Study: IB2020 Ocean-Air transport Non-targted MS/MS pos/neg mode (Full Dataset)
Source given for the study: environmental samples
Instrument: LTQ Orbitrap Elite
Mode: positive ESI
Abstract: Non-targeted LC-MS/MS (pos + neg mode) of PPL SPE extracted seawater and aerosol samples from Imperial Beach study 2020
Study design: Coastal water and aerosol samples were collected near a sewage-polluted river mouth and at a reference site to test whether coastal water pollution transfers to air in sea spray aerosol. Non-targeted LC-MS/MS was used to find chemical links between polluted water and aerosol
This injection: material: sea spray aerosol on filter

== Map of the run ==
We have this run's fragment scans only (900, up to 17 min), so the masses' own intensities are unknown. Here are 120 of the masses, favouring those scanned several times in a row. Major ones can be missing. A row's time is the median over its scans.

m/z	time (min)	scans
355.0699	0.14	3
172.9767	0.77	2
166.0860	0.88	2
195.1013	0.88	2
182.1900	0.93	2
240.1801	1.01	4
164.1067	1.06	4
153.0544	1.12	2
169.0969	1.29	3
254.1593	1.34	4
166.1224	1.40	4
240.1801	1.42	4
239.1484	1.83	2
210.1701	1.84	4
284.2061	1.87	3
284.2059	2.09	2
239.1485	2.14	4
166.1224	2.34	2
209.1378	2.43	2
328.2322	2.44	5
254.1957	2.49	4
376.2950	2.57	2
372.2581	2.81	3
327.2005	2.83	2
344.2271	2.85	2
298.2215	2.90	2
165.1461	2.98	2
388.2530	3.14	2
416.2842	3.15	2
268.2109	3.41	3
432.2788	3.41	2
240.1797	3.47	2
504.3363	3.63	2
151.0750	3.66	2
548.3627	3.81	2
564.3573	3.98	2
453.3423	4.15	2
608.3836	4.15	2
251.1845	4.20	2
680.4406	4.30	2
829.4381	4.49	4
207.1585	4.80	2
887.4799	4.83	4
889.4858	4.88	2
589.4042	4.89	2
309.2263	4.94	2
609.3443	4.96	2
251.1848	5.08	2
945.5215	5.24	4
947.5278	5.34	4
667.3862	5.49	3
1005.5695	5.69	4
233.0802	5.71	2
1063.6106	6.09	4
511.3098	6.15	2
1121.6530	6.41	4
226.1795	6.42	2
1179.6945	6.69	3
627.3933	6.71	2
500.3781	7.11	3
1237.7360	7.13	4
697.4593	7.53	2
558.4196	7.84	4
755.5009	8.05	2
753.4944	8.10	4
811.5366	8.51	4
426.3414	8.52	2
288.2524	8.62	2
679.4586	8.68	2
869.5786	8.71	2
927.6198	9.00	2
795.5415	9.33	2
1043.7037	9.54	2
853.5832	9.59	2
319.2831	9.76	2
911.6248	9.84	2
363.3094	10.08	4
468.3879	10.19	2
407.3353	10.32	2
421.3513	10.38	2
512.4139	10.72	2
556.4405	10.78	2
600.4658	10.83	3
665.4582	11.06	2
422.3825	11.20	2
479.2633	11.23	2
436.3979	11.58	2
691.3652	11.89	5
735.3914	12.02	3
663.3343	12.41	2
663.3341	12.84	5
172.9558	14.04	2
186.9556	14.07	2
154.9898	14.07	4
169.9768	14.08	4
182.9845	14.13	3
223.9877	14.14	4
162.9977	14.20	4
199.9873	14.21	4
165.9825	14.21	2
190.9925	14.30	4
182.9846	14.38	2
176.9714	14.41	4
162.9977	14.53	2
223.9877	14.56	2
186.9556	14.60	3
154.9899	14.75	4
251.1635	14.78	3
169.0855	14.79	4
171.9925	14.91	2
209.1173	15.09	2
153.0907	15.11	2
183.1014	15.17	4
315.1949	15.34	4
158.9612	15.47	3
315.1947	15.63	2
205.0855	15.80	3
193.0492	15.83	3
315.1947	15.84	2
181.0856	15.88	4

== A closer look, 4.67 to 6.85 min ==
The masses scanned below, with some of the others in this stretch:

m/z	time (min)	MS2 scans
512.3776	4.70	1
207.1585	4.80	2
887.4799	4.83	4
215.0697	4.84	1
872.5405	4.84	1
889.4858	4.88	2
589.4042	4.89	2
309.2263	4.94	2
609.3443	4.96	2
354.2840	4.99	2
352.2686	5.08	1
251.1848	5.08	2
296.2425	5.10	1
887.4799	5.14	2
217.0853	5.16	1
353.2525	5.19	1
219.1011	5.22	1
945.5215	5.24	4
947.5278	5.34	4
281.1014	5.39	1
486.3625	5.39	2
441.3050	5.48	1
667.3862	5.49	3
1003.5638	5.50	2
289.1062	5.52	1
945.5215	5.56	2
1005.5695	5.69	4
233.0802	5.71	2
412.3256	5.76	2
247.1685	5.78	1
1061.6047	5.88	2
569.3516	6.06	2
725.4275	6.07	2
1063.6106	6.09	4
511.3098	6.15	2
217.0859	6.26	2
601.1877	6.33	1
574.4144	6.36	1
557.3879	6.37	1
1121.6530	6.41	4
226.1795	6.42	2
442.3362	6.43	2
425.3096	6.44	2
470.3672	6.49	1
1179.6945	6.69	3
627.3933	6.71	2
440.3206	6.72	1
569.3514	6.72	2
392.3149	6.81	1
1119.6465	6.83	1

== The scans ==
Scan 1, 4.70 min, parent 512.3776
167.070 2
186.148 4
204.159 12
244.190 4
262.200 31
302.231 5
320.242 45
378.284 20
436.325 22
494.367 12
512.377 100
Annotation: Best ion formula, uncertain: C25H54NO9+. Confidence 0.62.
Assigned peaks:
167.070: C9H11O3+
186.148: C10H20NO2+
204.159: C10H22NO3+
244.190: C13H26NO3+
262.200: C13H28NO4+
320.242: C16H34NO5+
378.284: C19H40NO6+
436.325: C22H46NO7+
494.367: C25H52NO8+
512.377: C25H54NO9+ (precursor)

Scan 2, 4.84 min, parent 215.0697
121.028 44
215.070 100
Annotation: Ion C13H11O3+, likely [M+H]+ of C13H10O3; structure open. Confidence 0.98.
Assigned peaks:
121.028: C7H5O2+
215.070: C13H11O3+ (precursor)
Ranked candidates for C13H10O3 [M+H]+:
15% Phenyl salicylate, O=C(Oc1ccccc1)c1ccccc1O
5% 4,4'-Dihydroxybenzophenone, O=C(c1ccc(O)cc1)c1ccc(O)cc1
80% other

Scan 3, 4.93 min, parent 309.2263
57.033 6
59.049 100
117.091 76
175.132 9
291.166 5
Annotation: Ion formula C15H33O6+; adduct and structure open. Confidence 1.00.
Assigned peaks:
57.033: C3H5O+
59.049: C3H7O+
117.091: C6H13O2+
175.132: C9H19O3+

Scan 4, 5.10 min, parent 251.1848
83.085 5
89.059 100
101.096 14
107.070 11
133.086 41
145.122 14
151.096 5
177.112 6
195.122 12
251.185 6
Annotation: Level 2: Tetraethyleneglycol monobutyl ether | C12H26O5 | [M+H]+ | CCCCOCCOCCOCCOCCO Regioisomers cannot be ruled out by MS2.
Assigned peaks:
83.085: C6H11+
89.059: C4H9O2+
101.096: C6H13O+
107.070: C4H11O3+
133.086: C6H13O3+
145.122: C8H17O2+
151.096: C6H15O4+
177.112: C8H17O4+
195.122: C8H19O5+
251.185: C12H27O5+ (precursor)

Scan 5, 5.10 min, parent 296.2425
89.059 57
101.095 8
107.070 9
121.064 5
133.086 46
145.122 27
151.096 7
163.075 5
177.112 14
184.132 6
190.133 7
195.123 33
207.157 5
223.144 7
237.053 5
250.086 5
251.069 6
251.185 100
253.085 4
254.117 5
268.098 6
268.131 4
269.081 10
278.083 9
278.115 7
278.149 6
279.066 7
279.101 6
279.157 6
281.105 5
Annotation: Ion C14H34NO5+, likely [M+NH4]+ of C14H30O5; structure open. Confidence 0.94.
Assigned peaks:
89.059: C4H9O2+
101.095: C6H13O+
107.070: C4H11O3+
121.064: C8H9O+
133.086: C6H13O3+
145.122: C8H17O2+
151.096: C6H15O4+
195.123: C8H19O5+
251.185: C12H27O5+
Ranked candidates for C14H30O5 [M+NH4]+:
36% 1-[2-[2-[2-(2-ethoxyethoxy)ethoxy]ethoxy]ethoxy]butane, CCCCOCCOCCOCCOCCOCC
64% other

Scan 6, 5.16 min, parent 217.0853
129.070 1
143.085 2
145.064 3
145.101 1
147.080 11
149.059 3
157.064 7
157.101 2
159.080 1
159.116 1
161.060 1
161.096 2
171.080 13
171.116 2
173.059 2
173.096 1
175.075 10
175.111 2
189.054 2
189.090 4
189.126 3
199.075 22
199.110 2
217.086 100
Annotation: Ion formula C13H13O3+; adduct and structure open. Confidence 1.00.
Assigned peaks:
129.070: C10H9+
143.085: C11H11+
145.064: C10H9O+
145.101: C11H13+
147.080: C10H11O+
149.059: C9H9O2+
157.064: C11H9O+
159.080: C11H11O+
161.060: C10H9O2+
161.096: C11H13O+
171.080: C12H11O+
173.059: C11H9O2+
175.075: C11H11O2+
189.054: C11H9O3+
189.090: C12H13O2+
199.075: C13H11O2+
217.086: C13H13O3+ (precursor)

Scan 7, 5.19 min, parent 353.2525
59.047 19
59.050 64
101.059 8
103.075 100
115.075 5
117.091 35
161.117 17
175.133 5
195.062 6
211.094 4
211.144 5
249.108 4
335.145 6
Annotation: Ion C17H37O7+, likely [M+H]+ of C17H36O7; structure open. Confidence 0.98. Class: Organooxygen compounds.
Assigned peaks:
59.050: C3H7O+
101.059: C5H9O2+
103.075: C5H11O2+
115.075: C6H11O2+
117.091: C6H13O2+
161.117: C8H17O3+
175.133: C9H19O3+
Ranked candidates for C17H36O7 [M+H]+:
9% CC(O)COC(C)COC(C)COC(C)COC(C)COC(C)O
3% CC(O)COC(C)COC(C)COC(C)COC(C)COCCO (in silico)
88% other

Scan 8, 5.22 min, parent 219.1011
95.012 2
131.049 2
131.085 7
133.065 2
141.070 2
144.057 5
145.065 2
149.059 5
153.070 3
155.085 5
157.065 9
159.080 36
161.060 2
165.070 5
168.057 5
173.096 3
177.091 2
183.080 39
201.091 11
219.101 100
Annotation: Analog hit: 8-hydroxy-3-(4-oxopentyl)-3,4-dihydroisochromen-1-one | CC(=O)CCCC1Cc2cccc(O)c2C(=O)O1 | [M+H-H2O]+ | delta -12.0000 | -C. That gives C13H15O3+. The scaffold is a hypothesis.
Assigned peaks:
131.049: C9H7O+
131.085: C10H11+
133.065: C9H9O+
144.057: C10H8O+•
145.065: C10H9O+
149.059: C9H9O2+
153.070: C12H9+
155.085: C12H11+
157.065: C11H9O+
159.080: C11H11O+
161.060: C10H9O2+
165.070: C13H9+
173.096: C12H13O+
177.091: C11H13O2+
183.080: C13H11O+
201.091: C13H13O2+
219.101: C13H15O3+ (precursor)

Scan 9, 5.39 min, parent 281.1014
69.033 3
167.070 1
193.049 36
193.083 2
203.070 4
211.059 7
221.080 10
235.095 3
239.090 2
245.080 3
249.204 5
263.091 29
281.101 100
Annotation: Ion C14H17O6+, likely [M+H]+ of C14H16O6; structure open. Confidence 0.81.
Assigned peaks:
69.033: C4H5O+
167.070: C9H11O3+
193.049: C10H9O4+
203.070: C12H11O3+
211.059: C10H11O5+
221.080: C12H13O4+
235.095: C13H15O4+
239.090: C12H15O5+
245.080: C14H13O4+
263.091: C14H15O5+
281.101: C14H17O6+ (precursor)

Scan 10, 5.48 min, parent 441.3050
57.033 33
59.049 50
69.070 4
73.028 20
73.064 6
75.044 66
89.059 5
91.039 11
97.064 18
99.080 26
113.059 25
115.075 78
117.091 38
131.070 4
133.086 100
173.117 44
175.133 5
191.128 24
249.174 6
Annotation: Ion C21H45O9+, likely [M+H]+ of C21H44O9; structure open. Confidence 0.99.
Assigned peaks:
57.033: C3H5O+
59.049: C3H7O+
69.070: C5H9+
73.028: C3H5O2+
73.064: C4H9O+
75.044: C3H7O2+
89.059: C4H9O2+
91.039: C3H7O3+
97.064: C6H9O+
99.080: C6H11O+
113.059: C6H9O2+
115.075: C6H11O2+
117.091: C6H13O2+
131.070: C6H11O3+
133.086: C6H13O3+
173.117: C9H17O3+
175.133: C9H19O3+
191.128: C9H19O4+
Ranked candidates for C21H44O9 [M+H]+:
13% CC(O)COC(C)COCC(COCC(C)OCC(C)O)OCC(C)OCC(C)O
12% CC(CO)OCC(C)OCC(C)OCC(C)OCC(C)OCC(C)OCC(O)CO
5% CC(O)COC(CO)COC(C)COC(C)COC(C)COC(C)COC(C)CO (in silico)
4% CC(O)COC(C)COC(C)COC(C)COC(C)COC(C)COCC(O)CO
66% other

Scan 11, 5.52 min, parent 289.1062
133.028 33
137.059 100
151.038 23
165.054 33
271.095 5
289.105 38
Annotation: Ion C16H17O5+, likely [M+H]+ of C16H16O5; structure open. Confidence 0.98.
Assigned peaks:
133.028: C8H5O2+
137.059: C8H9O2+
151.038: C8H7O3+
165.054: C9H9O3+
271.095: C16H15O4+
289.105: C16H17O5+ (precursor)
Ranked candidates for C16H16O5 [M+H]+:
23% 1,2-bis(4-hydroxy-3-methoxyphenyl)ethanone, COc1cc(CC(=O)c2ccc(O)c(OC)c2)ccc1O
3% COc1ccc(C(=O)Cc2ccc(O)c(OC)c2)c(O)c1
74% other

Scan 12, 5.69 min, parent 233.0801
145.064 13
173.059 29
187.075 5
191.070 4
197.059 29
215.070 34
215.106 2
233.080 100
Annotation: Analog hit: 8-hydroxy-3-(4-oxopentyl)-3,4-dihydroisochromen-1-one | CC(=O)CCCC1Cc2cccc(O)c2C(=O)O1 | [M+H-H2O]+ | delta +1.9793 | +O -CH2. Ion formula C13H13O4+. The scaffold is a hypothesis.
Assigned peaks:
145.064: C10H9O+
173.059: C11H9O2+
187.075: C12H11O2+
191.070: C11H11O3+
197.059: C13H9O2+
215.070: C13H11O3+
233.080: C13H13O4+ (precursor)

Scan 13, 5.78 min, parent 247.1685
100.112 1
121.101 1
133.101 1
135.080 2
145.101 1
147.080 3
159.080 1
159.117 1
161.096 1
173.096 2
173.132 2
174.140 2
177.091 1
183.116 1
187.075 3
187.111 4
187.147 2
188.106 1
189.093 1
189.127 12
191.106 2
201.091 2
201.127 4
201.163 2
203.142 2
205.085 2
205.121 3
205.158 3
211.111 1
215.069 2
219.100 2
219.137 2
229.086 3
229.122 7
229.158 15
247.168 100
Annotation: Ion formula C16H23O2+; adduct and structure open. Confidence 1.00.
Assigned peaks:
121.101: C9H13+
133.101: C10H13+
135.080: C9H11O+
145.101: C11H13+
147.080: C10H11O+
159.080: C11H11O+
159.117: C12H15+
161.096: C11H13O+
173.096: C12H13O+
173.132: C13H17+
174.140: C13H18+•
177.091: C11H13O2+
183.116: C14H15+
187.111: C13H15O+
187.147: C14H19+
189.127: C13H17O+
191.106: C12H15O2+
201.127: C14H17O+
201.163: C15H21+
203.142: C14H19O+
205.121: C13H17O2+
205.158: C14H21O+
219.137: C14H19O2+
229.158: C16H21O+
247.168: C16H23O2+ (precursor)
Ranked candidates for C16H22O2 [M+H]+:
6% CC(=O)C=C(C)C=CC1C(C)=CC(=O)CC1(C)C
5% 10-butyl-2-methyltricyclo[6.3.0.01,5]undec-10-ene-3,7-dione, CCCCC1=CC23C(CC(=O)C2C)CC(=O)C3C1
89% other

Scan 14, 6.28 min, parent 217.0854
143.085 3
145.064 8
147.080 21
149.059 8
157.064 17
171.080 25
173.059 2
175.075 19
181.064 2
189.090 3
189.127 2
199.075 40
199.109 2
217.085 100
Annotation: Ion C13H13O3+, likely [M+H]+ of C13H12O3; structure open. Confidence 0.86.
Assigned peaks:
143.085: C11H11+
145.064: C10H9O+
147.080: C10H11O+
149.059: C9H9O2+
157.064: C11H9O+
171.080: C12H11O+
173.059: C11H9O2+
175.075: C11H11O2+
181.064: C13H9O+
189.090: C12H13O2+
199.075: C13H11O2+
217.085: C13H13O3+ (precursor)

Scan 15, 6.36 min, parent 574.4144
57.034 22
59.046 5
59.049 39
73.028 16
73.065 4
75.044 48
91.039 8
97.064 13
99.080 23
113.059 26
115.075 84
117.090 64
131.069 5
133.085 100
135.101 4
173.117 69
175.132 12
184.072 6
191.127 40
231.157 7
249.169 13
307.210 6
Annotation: Ion C27H60NO11+, likely [M+NH4]+ of C27H56O11; structure open. Confidence 0.95.
Assigned peaks:
57.034: C3H5O+
59.049: C3H7O+
73.028: C3H5O2+
73.065: C4H9O+
75.044: C3H7O2+
91.039: C3H7O3+
97.064: C6H9O+
99.080: C6H11O+
113.059: C6H9O2+
115.075: C6H11O2+
117.090: C6H13O2+
131.069: C6H11O3+
133.085: C6H13O3+
135.101: C6H15O3+
173.117: C9H17O3+
175.132: C9H19O3+
191.127: C9H19O4+
231.157: C12H23O4+
249.169: C12H25O5+
307.210: C15H31O6+

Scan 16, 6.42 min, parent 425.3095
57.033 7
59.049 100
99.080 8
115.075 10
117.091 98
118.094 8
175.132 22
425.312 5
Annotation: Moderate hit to PPG (7), CC(O)COC(C)COC(C)COC(C)COC(C)COC(C)COC(C)CO; C21H44O8 as [M+H]+. The formula is firmer than the structure.
Assigned peaks:
57.033: C3H5O+
59.049: C3H7O+
99.080: C6H11O+
115.075: C6H11O2+
117.091: C6H13O2+
175.132: C9H19O3+
425.312: C21H45O8+ (precursor)

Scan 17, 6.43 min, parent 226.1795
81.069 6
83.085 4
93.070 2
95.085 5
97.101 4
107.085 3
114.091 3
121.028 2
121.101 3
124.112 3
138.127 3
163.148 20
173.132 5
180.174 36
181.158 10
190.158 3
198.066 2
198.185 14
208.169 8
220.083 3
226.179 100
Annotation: Ion formula C13H24NO2+; adduct and structure open. Confidence 1.00.
Assigned peaks:
81.069: C6H9+
83.085: C6H11+
93.070: C7H9+
95.085: C7H11+
97.101: C7H13+
107.085: C8H11+
114.091: C6H12NO+
121.101: C9H13+
124.112: C8H14N+
138.127: C9H16N+
163.148: C12H19+
173.132: C13H17+
180.174: C12H22N+
181.158: C12H21O+
190.158: C13H20N+
198.185: C12H24NO+
208.169: C13H22NO+
226.179: C13H24NO2+ (precursor)

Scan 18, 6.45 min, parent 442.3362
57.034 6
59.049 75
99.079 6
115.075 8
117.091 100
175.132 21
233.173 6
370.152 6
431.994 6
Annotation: Appears at about the same time as scan 16, and together they fit one molecule, C21H44O8, as [M+H]+ there and [M+NH4]+ here. Likely PPG (7), CC(O)COC(C)COC(C)COC(C)COC(C)COC(C)COC(C)CO (C21H44O8, [M+NH4]+). Confidence 0.86.
Assigned peaks:
57.034: C3H5O+
59.049: C3H7O+
99.079: C6H11O+
115.075: C6H11O2+
117.091: C6H13O2+
175.132: C9H19O3+
233.173: C12H25O4+
Ranked candidates for C21H44O8 [M+NH4]+:
86% PPG (7), CC(O)COC(C)COC(C)COC(C)COC(C)COC(C)COC(C)CO
3% CC(O)COCC(C)OCC(C)OCC(C)OCC(C)OCC(C)OCC(C)O
11% other

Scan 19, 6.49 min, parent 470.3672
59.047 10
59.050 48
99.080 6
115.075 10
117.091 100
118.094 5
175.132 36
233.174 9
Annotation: Ion C23H52NO8+, likely [M+NH4]+ of C23H48O8; structure open. Confidence 0.97.
Assigned peaks:
59.050: C3H7O+
99.080: C6H11O+
115.075: C6H11O2+
117.091: C6H13O2+
175.132: C9H19O3+
233.174: C12H25O4+
Ranked candidates for C23H48O8 [M+NH4]+:
24% CCOC(C)COC(C)COC(C)COC(C)COC(C)COC(C)COC(C)CO
22% CCOCC(C)OCC(C)OCC(C)OCC(C)OCC(C)OCC(C)OCC(C)O
54% other

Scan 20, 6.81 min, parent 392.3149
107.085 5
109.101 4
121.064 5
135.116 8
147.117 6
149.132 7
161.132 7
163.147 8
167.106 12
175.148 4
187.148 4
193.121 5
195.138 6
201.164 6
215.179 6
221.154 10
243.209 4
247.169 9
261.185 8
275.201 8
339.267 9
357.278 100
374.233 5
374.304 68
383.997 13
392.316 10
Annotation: Ion C24H42NO3+, likely [M+H]+ of C24H41NO3; structure open. Confidence 0.73.
Assigned peaks:
107.085: C8H11+
109.101: C8H13+
121.064: C8H9O+
135.116: C10H15+
147.117: C11H15+
149.132: C11H17+
161.132: C12H17+
163.147: C12H19+
167.106: C10H15O2+
175.148: C13H19+
187.148: C14H19+
193.121: C12H17O2+
195.138: C12H19O2+
201.164: C15H21+
215.179: C16H23+
243.209: C18H27+
247.169: C16H23O2+
261.185: C17H25O2+
339.267: C24H35O+
357.278: C24H37O2+
374.304: C24H40NO2+
392.316: C24H42NO3+ (precursor)
Ranked candidates for C24H41NO3 [M+H]+:
18% CC(CCC(=O)O)C1CCC2C3CCC4CC(N)CCC4(C)C3CC(O)C12C
11% CC(CCC(=O)O)C1CCC2C3C(O)CC4CC(N)CCC4(C)C3CCC12C
4% CC(CCC(=O)O)C1C(N)CC2C3CCC4CCCCC4(C)C3CC(O)C21C
3% CC(CCC(=O)O)C1CCC2C3CCC4CC(O)CCC4(C)C3CC(N)C12C
64% other

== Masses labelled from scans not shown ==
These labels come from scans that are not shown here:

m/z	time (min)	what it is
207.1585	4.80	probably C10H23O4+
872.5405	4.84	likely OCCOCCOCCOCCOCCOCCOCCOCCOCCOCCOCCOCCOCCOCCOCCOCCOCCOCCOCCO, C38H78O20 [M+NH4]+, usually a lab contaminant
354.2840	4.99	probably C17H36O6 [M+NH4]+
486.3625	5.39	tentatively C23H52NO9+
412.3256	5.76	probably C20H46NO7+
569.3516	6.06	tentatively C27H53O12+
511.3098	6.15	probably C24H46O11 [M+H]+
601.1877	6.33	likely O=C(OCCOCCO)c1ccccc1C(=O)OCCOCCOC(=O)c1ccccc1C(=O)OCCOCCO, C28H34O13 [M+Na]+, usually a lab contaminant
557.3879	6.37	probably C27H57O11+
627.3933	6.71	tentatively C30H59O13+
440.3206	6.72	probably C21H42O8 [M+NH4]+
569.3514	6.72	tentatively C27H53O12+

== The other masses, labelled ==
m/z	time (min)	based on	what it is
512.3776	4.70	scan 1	tentatively C25H54NO9+
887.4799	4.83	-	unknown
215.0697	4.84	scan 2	probably C13H10O3 [M+H]+
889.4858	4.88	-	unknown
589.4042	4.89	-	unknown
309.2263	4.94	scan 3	C15H33O6+
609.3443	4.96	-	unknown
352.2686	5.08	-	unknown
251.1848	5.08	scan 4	putatively Tetraethyleneglycol monobutyl ether, C12H26O5 [M+H]+, usually a lab contaminant
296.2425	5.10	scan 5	probably C14H30O5 [M+NH4]+
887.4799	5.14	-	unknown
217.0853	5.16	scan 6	C13H13O3+
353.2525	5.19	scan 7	probably C17H36O7 [M+H]+
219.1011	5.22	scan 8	C13H15O3+
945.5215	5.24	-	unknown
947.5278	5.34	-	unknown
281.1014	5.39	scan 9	probably C14H16O6 [M+H]+
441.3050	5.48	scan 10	probably C21H44O9 [M+H]+
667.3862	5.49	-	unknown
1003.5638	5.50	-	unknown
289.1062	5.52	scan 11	probably C16H16O5 [M+H]+
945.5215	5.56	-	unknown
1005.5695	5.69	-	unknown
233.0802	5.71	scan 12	C13H13O4+
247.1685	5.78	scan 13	C16H23O2+
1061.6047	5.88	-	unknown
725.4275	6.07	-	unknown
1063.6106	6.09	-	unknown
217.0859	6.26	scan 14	probably C13H12O3 [M+H]+
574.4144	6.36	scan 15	probably C27H56O11 [M+NH4]+
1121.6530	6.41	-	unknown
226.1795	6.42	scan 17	C13H24NO2+
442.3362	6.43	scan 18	likely PPG (7), C21H44O8 [M+NH4]+, usually a lab contaminant
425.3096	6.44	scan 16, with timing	probably [M+H]+ of the molecule that gives 442.3362 (likely PPG (7)), usually a lab contaminant
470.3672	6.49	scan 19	probably C23H48O8 [M+NH4]+
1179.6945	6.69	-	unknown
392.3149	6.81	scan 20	probably C24H41NO3 [M+H]+
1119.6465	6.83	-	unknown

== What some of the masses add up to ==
- At 6.43 min, 2 masses probably come from one molecule, likely PPG (7) (C21H44O8), usually a lab contaminant: 442.3362 [M+NH4]+ and 425.3096 [M+H]+.